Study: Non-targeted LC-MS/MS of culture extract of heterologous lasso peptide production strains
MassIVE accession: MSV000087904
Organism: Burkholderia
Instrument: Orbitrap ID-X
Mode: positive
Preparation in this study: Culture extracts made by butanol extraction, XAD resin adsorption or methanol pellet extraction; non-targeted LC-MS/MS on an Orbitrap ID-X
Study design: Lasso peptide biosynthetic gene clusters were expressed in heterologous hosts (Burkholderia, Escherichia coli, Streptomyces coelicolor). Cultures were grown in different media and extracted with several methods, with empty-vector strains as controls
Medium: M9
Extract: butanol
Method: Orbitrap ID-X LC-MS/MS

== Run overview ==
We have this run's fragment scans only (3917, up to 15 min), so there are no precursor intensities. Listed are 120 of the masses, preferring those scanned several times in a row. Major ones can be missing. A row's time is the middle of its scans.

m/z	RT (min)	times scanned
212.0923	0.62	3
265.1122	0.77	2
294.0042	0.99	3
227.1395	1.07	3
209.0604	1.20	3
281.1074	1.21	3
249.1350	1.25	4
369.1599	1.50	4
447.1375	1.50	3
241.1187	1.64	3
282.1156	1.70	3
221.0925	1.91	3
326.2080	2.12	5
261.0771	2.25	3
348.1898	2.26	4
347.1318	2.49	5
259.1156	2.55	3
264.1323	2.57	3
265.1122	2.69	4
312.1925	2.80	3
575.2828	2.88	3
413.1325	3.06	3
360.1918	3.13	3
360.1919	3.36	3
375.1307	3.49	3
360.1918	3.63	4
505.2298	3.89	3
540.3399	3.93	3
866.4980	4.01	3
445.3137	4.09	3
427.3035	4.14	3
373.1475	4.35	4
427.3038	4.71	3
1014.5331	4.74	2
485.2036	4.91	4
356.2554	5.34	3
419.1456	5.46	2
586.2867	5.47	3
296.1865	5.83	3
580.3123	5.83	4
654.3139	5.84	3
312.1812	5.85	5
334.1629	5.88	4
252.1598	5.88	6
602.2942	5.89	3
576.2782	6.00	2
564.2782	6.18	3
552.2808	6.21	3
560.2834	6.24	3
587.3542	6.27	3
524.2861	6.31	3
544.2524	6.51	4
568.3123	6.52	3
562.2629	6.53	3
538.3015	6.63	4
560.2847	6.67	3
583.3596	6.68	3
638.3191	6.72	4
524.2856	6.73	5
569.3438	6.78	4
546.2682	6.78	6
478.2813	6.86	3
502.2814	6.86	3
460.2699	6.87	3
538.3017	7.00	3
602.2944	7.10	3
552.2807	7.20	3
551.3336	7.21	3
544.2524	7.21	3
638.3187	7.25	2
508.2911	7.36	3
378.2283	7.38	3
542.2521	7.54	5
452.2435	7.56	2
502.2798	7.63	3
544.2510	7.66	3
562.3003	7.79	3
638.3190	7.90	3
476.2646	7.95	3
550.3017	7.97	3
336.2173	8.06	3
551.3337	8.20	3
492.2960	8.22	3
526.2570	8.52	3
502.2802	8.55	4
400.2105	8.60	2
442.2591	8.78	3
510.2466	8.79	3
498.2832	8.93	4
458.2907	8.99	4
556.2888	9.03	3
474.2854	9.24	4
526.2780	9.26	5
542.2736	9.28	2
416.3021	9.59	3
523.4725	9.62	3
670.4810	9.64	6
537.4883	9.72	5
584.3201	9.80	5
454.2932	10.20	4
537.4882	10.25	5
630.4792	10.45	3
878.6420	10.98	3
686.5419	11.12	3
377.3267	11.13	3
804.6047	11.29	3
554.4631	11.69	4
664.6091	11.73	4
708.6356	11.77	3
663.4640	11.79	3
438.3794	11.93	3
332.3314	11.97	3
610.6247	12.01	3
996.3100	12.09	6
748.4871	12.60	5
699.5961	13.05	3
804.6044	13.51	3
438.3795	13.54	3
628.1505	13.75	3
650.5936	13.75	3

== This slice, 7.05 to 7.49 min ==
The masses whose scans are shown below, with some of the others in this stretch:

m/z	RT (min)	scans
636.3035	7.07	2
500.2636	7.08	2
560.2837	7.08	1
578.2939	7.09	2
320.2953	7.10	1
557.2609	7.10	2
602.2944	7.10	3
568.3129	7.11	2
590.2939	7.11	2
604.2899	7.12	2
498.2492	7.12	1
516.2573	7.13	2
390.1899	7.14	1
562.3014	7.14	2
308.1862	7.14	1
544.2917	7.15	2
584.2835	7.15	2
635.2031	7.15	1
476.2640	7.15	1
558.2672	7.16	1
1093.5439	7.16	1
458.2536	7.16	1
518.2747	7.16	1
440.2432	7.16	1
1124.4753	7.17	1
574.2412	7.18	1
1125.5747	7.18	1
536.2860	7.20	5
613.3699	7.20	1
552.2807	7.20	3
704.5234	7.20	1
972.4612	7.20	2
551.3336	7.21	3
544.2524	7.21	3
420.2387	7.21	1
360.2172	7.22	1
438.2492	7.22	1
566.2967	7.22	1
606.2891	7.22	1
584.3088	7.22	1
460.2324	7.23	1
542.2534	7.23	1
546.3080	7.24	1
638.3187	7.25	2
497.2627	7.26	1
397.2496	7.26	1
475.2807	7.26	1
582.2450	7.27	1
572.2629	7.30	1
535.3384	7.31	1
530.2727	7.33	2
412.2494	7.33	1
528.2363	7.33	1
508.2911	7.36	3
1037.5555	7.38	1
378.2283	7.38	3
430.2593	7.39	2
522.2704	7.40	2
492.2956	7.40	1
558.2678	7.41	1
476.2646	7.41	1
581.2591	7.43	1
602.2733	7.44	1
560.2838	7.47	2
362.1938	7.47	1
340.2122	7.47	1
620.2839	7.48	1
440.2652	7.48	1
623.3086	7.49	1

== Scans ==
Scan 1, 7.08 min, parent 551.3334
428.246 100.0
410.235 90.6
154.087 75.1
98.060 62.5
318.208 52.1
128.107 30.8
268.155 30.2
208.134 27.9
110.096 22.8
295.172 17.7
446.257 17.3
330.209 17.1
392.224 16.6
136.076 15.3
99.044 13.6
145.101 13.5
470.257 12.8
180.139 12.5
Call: Likely formula C29H43NO8 ([M+NH4]+, ion C29H47N2O8+).
Candidates for C29H43NO8 [M+NH4]+, with the chance of each: CC(=O)OC(C)C=CC(=O)NC1CC(C)C(CC=C(C)C=CC2OC(CC(=O)O)CC3(CC3)C2O)OC1C, p=0.10; CC(=O)CC1CC2(CO2)C(O)C(C=CC(C)=CCC2OC(C)C(NC(=O)C=CC(C)OC(C)=O)CC2C)O1, p=0.03; CC(=O)OC(C)C=CC(=O)NC1CC(C)C(CC=C(C)C=CC2CC3(CC(CC(=O)O)O2)OC3C)OC1C, p=0.03; something else, p=0.84

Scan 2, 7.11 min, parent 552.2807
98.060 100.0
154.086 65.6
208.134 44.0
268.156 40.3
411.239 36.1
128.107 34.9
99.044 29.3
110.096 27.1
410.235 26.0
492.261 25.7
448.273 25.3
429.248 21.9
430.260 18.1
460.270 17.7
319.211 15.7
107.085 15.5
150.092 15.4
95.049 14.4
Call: Likely formula C28H41NO10 ([M+H]+, ion C28H42NO10+).

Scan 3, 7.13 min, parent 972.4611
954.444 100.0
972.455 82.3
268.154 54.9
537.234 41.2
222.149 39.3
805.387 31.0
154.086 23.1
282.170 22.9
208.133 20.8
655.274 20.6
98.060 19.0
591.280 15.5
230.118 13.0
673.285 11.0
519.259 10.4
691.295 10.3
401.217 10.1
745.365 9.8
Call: Tentative composition C50H63N9NaO10+.

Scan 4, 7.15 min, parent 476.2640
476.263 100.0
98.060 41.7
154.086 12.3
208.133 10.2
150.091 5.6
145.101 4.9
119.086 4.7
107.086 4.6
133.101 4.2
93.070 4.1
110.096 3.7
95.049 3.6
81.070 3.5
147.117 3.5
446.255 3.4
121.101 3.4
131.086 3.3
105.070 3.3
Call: Fragment formulas: 208.133 C12H18NO2+, 154.086 C8H12NO2+, 150.091 C9H12NO+, 145.101 C11H13+, 119.086 C9H11+, 98.060 C5H8NO+. Ion formula C26H38NO7+; adduct and structure open.

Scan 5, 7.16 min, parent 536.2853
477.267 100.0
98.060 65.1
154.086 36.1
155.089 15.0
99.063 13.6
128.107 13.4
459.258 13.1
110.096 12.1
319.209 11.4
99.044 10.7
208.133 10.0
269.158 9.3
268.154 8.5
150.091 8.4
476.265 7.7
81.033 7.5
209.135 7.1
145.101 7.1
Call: Ion formula C28H42NO9+; adduct and structure open.

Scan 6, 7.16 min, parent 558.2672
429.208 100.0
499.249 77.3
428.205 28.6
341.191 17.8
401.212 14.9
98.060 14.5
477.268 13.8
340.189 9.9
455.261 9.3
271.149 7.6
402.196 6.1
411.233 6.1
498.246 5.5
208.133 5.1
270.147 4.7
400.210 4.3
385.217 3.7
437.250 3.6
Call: Likely formula C28H41NO9 ([M+Na]+, ion C28H41NNaO9+). This scan alone may not settle the call.
Candidates for C28H41NO9 [M+Na]+, with the chance of each: Thailanstatin A, CC(=O)OC(C)C=CC(=O)NC1CC(C)C(CC=C(C)C=CC2OC(CC(=O)O)CC3(CO3)C2O)OC1C, p=0.19; CC(=O)OC(C)C=CC(=O)NC1CCC(CC=C(C)C=CC2OC(CC(=O)CO)CC3(CO3)C2O)OC1C, p=0.04; CC(=O)OC(C)C=CC(=O)NC1CC(C)C(CC=C(C)C=CC2CC3(CO3)CC(O)(CC(=O)O)O2)OC1C, p=0.04; something else, p=0.73

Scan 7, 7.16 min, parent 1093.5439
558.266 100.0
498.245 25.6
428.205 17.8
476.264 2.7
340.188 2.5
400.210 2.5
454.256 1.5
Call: Elutes with scan 6, and the two masses fit one molecule, C28H41NO9, as [M+Na]+ there and [2M+Na]+ here. That would make the ion C56H82N2NaO18+.

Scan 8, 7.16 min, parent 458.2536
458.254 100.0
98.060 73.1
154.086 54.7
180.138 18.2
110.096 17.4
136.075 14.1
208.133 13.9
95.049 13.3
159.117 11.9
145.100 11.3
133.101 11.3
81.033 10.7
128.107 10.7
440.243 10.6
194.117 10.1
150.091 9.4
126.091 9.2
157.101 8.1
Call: Ion formula C26H36NO6+; adduct and structure open.

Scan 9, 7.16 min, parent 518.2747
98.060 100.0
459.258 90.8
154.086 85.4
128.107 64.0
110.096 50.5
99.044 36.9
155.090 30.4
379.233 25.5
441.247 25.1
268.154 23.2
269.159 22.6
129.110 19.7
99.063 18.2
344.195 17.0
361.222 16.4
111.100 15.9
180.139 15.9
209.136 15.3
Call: Tentatively Thailanstatin A, CC(=O)OC(C)C=CC(=O)NC1CC(C)C(CC=C(C)C=CC2OC(CC(=O)O)CC3(CO3)C2O)OC1C or a related isomer (C28H41NO9, [M+H-H2O]+).

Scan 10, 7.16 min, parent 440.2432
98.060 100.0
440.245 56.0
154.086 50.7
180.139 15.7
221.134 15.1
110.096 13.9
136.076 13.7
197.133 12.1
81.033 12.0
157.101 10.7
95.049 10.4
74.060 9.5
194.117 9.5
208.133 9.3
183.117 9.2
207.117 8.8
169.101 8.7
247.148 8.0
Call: Tentative composition C26H34NO5+. Another ion of the same compound would help confirm this.

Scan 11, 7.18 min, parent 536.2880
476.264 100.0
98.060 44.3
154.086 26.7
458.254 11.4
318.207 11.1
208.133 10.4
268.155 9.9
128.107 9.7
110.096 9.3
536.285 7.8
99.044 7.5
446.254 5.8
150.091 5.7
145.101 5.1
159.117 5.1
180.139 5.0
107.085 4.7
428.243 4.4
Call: Tentatively Thailanstatin A, CC(=O)OC(C)C=CC(=O)NC1CC(C)C(CC=C(C)C=CC2OC(CC(=O)O)CC3(CO3)C2O)OC1C or a related isomer (C28H41NO9, [M+H]+).
Candidates for C28H41NO9 [M+H]+, with the chance of each: Thailanstatin A, CC(=O)OC(C)C=CC(=O)NC1CC(C)C(CC=C(C)C=CC2OC(CC(=O)O)CC3(CO3)C2O)OC1C, p=0.35; something else, p=0.65

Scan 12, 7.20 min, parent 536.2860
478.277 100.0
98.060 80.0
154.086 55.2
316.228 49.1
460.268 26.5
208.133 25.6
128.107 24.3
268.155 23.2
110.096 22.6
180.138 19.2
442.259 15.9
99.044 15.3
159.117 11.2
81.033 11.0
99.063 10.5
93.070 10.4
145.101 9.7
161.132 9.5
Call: Assigned ions: 316.228 C20H30NO2+, 154.086 C8H12NO2+, 98.060 C5H8NO+. Ion formula C28H42NO9+; adduct and structure open.

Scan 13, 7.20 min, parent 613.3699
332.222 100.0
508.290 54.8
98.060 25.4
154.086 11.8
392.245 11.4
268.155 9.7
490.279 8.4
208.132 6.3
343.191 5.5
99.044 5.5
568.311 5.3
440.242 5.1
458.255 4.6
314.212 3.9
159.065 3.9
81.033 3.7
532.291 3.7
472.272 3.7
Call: Tentative formulas, best first: C31H53N2O10+, score 0.22.

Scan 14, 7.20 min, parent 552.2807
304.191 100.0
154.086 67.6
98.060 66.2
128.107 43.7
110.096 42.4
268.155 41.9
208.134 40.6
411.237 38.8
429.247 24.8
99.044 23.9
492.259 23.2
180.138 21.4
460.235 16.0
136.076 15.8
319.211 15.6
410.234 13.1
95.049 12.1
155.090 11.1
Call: Losses from the precursor: C2H4O2 to 492.259. Peaks explained: 304.191 C18H26NO3+, 154.086 C8H12NO2+, 128.107 C7H14NO+, 98.060 C5H8NO+. Likely formula C28H41NO10 ([M+H]+, ion C28H42NO10+).

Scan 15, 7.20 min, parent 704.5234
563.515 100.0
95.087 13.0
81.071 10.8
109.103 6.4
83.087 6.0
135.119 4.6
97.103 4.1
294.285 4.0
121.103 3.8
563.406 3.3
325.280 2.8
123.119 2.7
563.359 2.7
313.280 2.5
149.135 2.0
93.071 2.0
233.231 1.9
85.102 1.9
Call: Ion formula C38H75NO8P+; adduct and structure open. Likely class: Glycerophospholipids.

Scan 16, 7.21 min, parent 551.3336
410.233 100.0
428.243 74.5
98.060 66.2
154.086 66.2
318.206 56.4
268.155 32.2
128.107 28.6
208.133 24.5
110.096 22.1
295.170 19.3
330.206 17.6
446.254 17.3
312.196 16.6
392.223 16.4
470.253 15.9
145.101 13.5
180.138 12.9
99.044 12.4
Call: Likely formula C29H43NO8 ([M+NH4]+, ion C29H47N2O8+).
Candidates for C29H43NO8 [M+NH4]+, with the chance of each: CC(=O)OC(C)C=CC(=O)NC1CC(C)C(CC=C(C)C=CC2OC(CC(=O)O)CC3(CC3)C2O)OC1C, p=0.10; CC(=O)CC1CC2(CO2)C(O)C(C=CC(C)=CCC2OC(C)C(NC(=O)C=CC(C)OC(C)=O)CC2C)O1, p=0.03; CC(=O)OC(C)C=CC(=O)NC1CC(C)C(CC=C(C)C=CC2CC3(CC(CC(=O)O)O2)OC3C)OC1C, p=0.03; something else, p=0.84

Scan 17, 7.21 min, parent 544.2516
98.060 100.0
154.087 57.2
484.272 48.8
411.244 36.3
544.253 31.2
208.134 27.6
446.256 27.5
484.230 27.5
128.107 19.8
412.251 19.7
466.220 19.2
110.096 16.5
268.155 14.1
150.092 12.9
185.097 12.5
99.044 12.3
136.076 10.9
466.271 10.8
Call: Losses from the precursor: C2H4O2 to 484.230. Likely formula C27H39NO9 ([M+Na]+, ion C27H39NNaO9+). This scan alone may not settle the call.

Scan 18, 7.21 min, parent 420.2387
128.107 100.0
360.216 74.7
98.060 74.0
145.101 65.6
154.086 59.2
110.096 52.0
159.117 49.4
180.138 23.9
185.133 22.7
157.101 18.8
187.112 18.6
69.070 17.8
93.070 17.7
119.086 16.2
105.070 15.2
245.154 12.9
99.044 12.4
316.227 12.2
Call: Assigned ions: 360.216 C21H30NO4+, 128.107 C7H14NO+, 98.060 C5H8NO+. Ion formula C23H34NO6+; adduct and structure open.

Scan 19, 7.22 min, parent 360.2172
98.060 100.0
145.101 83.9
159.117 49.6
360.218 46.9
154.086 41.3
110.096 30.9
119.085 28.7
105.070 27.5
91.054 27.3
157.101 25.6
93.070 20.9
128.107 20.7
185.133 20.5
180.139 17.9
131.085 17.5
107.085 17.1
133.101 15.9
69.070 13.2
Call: Ion formula C21H30NO4+; adduct and structure open. Another ion of the same compound would help confirm this.

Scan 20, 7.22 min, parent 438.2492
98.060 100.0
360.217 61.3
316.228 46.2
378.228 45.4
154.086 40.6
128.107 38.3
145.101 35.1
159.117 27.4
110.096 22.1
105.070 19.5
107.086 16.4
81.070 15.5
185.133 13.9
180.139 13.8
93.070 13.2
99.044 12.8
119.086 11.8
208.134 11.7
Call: Losses from the precursor: C2H4O2 to 378.228. Assigned product ions: 360.217 C21H30NO4+, 98.060 C5H8NO+. Likely formula C23H35NO7 ([M+H]+, ion C23H36NO7+).

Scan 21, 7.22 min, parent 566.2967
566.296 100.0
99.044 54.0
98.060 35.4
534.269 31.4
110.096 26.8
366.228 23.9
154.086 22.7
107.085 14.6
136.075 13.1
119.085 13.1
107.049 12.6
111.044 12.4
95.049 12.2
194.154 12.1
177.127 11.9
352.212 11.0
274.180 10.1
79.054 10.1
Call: Fragments: 534.269 C28H40NO9+, 99.044 C5H7O2+, 98.060 C5H8NO+. Likely formula C29H43NO10 ([M+H]+, ion C29H44NO10+).

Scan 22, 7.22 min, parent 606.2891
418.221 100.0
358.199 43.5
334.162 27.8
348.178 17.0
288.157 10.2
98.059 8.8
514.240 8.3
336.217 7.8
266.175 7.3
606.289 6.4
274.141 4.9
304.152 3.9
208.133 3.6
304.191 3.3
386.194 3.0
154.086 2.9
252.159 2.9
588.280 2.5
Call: Likely formula C29H45NO11 ([M+Na]+, ion C29H45NNaO11+). Another ion of the same compound would help confirm this.

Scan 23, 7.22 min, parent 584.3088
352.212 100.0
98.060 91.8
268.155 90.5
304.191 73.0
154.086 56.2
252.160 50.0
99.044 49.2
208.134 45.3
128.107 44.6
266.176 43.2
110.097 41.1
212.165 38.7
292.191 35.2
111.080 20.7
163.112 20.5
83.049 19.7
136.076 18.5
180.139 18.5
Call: Appears at about the same time as scan 22, and together they fit one molecule, C29H45NO11, as [M+Na]+ there and [M+H]+ here. So this ion is probably C29H46NO11+.

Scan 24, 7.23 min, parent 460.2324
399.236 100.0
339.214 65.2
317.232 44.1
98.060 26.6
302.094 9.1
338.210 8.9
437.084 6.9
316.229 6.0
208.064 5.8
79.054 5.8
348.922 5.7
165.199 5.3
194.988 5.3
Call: Appears at about the same time as scan 20, and the two masses fit one molecule, C23H35NO7, as [M+H]+ there and [M+Na]+ here. The ion is then C23H35NNaO7+.

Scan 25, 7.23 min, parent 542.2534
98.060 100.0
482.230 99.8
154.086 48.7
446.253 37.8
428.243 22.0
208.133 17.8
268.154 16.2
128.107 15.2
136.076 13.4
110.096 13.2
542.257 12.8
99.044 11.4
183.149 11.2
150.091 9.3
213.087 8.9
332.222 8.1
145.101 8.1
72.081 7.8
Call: Losses from the precursor: C2H4O2 to 482.230. Fragments: 482.230 C25H37ClNO6+, 154.086 C8H12NO2+, 98.060 C5H8NO+. Likely formula C27H40ClNO8 ([M+H]+, ion C27H41ClNO8+).

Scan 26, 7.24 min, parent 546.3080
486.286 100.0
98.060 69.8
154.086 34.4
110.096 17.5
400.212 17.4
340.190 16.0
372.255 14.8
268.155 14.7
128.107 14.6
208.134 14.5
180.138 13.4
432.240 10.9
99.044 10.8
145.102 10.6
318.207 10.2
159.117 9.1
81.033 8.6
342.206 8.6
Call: Ion formula C30H44NO8+; adduct and structure open.

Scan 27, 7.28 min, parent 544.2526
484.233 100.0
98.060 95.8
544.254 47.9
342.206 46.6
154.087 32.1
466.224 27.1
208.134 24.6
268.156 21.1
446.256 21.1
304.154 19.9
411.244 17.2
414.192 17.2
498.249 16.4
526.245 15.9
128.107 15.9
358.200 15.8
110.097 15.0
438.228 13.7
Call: Fragments: 484.233 C27H34NO7+, 342.206 C21H28NO3+, 154.087 C8H12NO2+, 98.060 C5H8NO+. Likely formula C27H39NO9 ([M+Na]+, ion C27H39NNaO9+).
Candidates for C27H39NO9 [M+Na]+, with the chance of each: CC(=O)OC(C)C=CC(=O)NC1CC(C)C(CC=C(C)C=CC2CC3(CO3)CC(OC(=O)O)O2)OC1C, p=0.06; CC(=O)OC(C)C=CC(=O)NC1CC(C)C(CC=C(C)C=CC2OC(C)(O)C(O)C3(CO3)C2=O)OC1C (in silico), p=0.05; CC(=O)OC(C)C=CC(=O)NC1CC(C)C(CC=C(C)C=CC2OC(C)(O)C(=O)C3(CO3)C2O)OC1C (in silico), p=0.05; something else, p=0.84

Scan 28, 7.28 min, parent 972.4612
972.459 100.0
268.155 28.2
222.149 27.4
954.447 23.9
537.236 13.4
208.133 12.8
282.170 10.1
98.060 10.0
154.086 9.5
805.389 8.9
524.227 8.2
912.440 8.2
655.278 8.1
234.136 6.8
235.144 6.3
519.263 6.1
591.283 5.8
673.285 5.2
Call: Losses from the precursor: H2O to 954.447, C2H4O2 to 912.440. Assigned ions: 954.447 C50H61N9NaO9+, 222.149 C13H20NO2+, 208.133 C12H18NO2+. Tentative composition C50H63N9NaO10+.

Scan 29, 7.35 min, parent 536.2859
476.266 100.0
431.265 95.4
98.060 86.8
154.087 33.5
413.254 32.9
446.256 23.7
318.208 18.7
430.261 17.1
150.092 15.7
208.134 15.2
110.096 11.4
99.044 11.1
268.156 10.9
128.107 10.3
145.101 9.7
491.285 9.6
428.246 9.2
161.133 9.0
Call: Ion formula C28H42NO9+; adduct and structure open.

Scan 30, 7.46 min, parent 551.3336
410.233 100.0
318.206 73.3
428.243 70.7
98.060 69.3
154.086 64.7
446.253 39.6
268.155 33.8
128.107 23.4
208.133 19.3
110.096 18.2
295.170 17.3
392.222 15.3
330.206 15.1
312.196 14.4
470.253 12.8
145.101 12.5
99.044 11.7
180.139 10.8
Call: Fragments: 446.253 C25H36NO6+, 318.206 C19H28NO3+, 154.086 C8H12NO2+, 98.060 C5H8NO+. Likely formula C29H43NO8 ([M+NH4]+, ion C29H47N2O8+).
Candidates for C29H43NO8 [M+NH4]+, with the chance of each: CC(=O)OC(C)C=CC(=O)NC1CC(C)C(CC=C(C)C=CC2OC(CC(=O)O)CC3(CC3)C2O)OC1C, p=0.10; CC(=O)CC1CC2(CO2)C(O)C(C=CC(C)=CCC2OC(C)C(NC(=O)C=CC(C)OC(C)=O)CC2C)O1, p=0.03; CC(=O)OC(C)C=CC(=O)NC1CC(C)C(CC=C(C)C=CC2CC3(CC(CC(=O)O)O2)OC3C)OC1C, p=0.03; something else, p=0.84

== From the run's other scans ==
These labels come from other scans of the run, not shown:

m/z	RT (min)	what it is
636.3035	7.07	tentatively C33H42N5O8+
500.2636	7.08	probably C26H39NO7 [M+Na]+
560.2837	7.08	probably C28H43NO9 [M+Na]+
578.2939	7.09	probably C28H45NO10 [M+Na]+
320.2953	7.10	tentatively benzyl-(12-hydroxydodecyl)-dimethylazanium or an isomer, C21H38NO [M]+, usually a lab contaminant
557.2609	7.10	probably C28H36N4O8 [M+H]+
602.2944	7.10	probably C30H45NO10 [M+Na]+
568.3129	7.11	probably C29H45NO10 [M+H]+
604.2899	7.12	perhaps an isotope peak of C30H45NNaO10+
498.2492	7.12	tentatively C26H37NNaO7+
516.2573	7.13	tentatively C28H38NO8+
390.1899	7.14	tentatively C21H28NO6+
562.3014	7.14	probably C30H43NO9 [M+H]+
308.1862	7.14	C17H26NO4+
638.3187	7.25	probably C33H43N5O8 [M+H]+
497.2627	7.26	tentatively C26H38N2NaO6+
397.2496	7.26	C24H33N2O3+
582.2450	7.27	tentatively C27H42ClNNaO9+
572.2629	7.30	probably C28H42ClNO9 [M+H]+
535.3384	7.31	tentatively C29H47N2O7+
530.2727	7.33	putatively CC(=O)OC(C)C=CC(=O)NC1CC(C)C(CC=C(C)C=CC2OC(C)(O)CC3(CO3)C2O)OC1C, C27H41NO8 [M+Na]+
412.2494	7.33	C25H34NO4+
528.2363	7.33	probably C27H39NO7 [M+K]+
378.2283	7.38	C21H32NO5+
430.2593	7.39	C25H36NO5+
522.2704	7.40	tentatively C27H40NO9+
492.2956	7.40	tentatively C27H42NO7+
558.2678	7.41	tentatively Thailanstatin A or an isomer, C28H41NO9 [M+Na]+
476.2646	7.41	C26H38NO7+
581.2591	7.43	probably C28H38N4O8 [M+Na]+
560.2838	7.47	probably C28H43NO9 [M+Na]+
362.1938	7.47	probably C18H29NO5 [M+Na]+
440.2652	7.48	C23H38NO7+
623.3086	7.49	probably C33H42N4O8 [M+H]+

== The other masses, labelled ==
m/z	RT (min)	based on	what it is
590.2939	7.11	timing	probably [M+Na]+ of the molecule that gives 568.3129 (C29H45NO10)
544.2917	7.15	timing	probably [M+H-H2O]+ of the molecule that gives 562.3014 (C30H43NO9)
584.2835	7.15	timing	probably [M+Na]+ of the molecule that gives 562.3014 (C30H43NO9)
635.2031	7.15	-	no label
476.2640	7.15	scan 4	C26H38NO7+
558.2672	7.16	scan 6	probably C28H41NO9 [M+Na]+
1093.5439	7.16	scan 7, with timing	probably [2M+Na]+ of the molecule that gives 518.2747 (tentatively Thailanstatin A or an isomer)
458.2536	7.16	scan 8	C26H36NO6+
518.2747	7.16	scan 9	tentatively Thailanstatin A or an isomer, C28H41NO9 [M+H-H2O]+
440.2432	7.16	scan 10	tentatively C26H34NO5+
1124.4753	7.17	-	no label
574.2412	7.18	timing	probably [M+K]+ of the molecule that gives 558.2672 (C28H41NO9)
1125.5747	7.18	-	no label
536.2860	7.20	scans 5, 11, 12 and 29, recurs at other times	tentatively Thailanstatin A or an isomer, C28H41NO9 [M+H]+ (perhaps background, or a peak's tail)
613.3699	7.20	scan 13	no label
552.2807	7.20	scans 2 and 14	probably C28H41NO10 [M+H]+
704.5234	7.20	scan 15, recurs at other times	C38H75NO8P+ (perhaps background, or a peak's tail)
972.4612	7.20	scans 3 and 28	tentatively C50H63N9NaO10+
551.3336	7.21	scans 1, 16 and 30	probably C29H43NO8 [M+NH4]+
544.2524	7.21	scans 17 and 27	probably C27H39NO9 [M+Na]+
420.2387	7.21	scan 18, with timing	probably [M+H-H2O]+ of the molecule that gives 438.2492 (C23H35NO7)
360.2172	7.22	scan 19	probably C21H30NO4+
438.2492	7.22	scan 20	probably C23H35NO7 [M+H]+
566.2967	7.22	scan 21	probably C29H43NO10 [M+H]+
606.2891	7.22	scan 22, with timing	probably [M+Na]+ of the molecule that gives 584.3088 (C29H45NO11)
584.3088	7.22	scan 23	probably C29H45NO11 [M+H]+
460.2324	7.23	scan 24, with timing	probably [M+Na]+ of the molecule that gives 438.2492 (C23H35NO7)
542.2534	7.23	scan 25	probably C27H40ClNO8 [M+H]+
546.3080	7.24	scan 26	C30H44NO8+
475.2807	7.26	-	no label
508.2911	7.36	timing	probably [M+H]+ of the molecule that gives 530.2727 (C27H41NO8)
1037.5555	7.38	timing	probably [2M+Na]+ of the molecule that gives 530.2727 (C27H41NO8)
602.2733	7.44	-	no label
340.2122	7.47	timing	probably [M+H]+ of the molecule that gives 362.1938 (C18H29NO5)
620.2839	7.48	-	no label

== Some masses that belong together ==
- At 7.11 min, 2 masses probably come from one molecule, C29H45NO10: 568.3129 [M+H]+ and 590.2939 [M+Na]+.
- At 7.14 min, 3 masses probably come from one molecule, C30H43NO9: 562.3014 [M+H]+, 584.2835 [M+Na]+ and 544.2917 [M+H-H2O]+.
- At 7.16 min, 2 masses probably come from one molecule, C28H41NO9: 558.2672 [M+Na]+ and 574.2412 [M+K]+.
- At 7.16 min, 2 masses probably come from one molecule, tentatively Thailanstatin A or an isomer (C28H41NO9): 518.2747 [M+H-H2O]+ and 1093.5439 [2M+Na]+.
- At 7.22 min, 3 masses probably come from one molecule, C23H35NO7: 438.2492 [M+H]+, 460.2324 [M+Na]+ and 420.2387 [M+H-H2O]+.
- At 7.22 min, 2 masses probably come from one molecule, C29H45NO11: 584.3088 [M+H]+ and 606.2891 [M+Na]+.
- At 7.33 min, 3 masses probably come from one molecule, putatively CC(=O)OC(C)C=CC(=O)NC1CC(C)C(CC=C(C)C=CC2OC(C)(O)CC3(CO3)C2O)OC1C (C27H41NO8): 530.2727 [M+Na]+, 508.2911 [M+H]+ and 1037.5555 [2M+Na]+.
- At 7.47 min, 2 masses probably come from one molecule, C18H29NO5: 362.1938 [M+Na]+ and 340.2122 [M+H]+.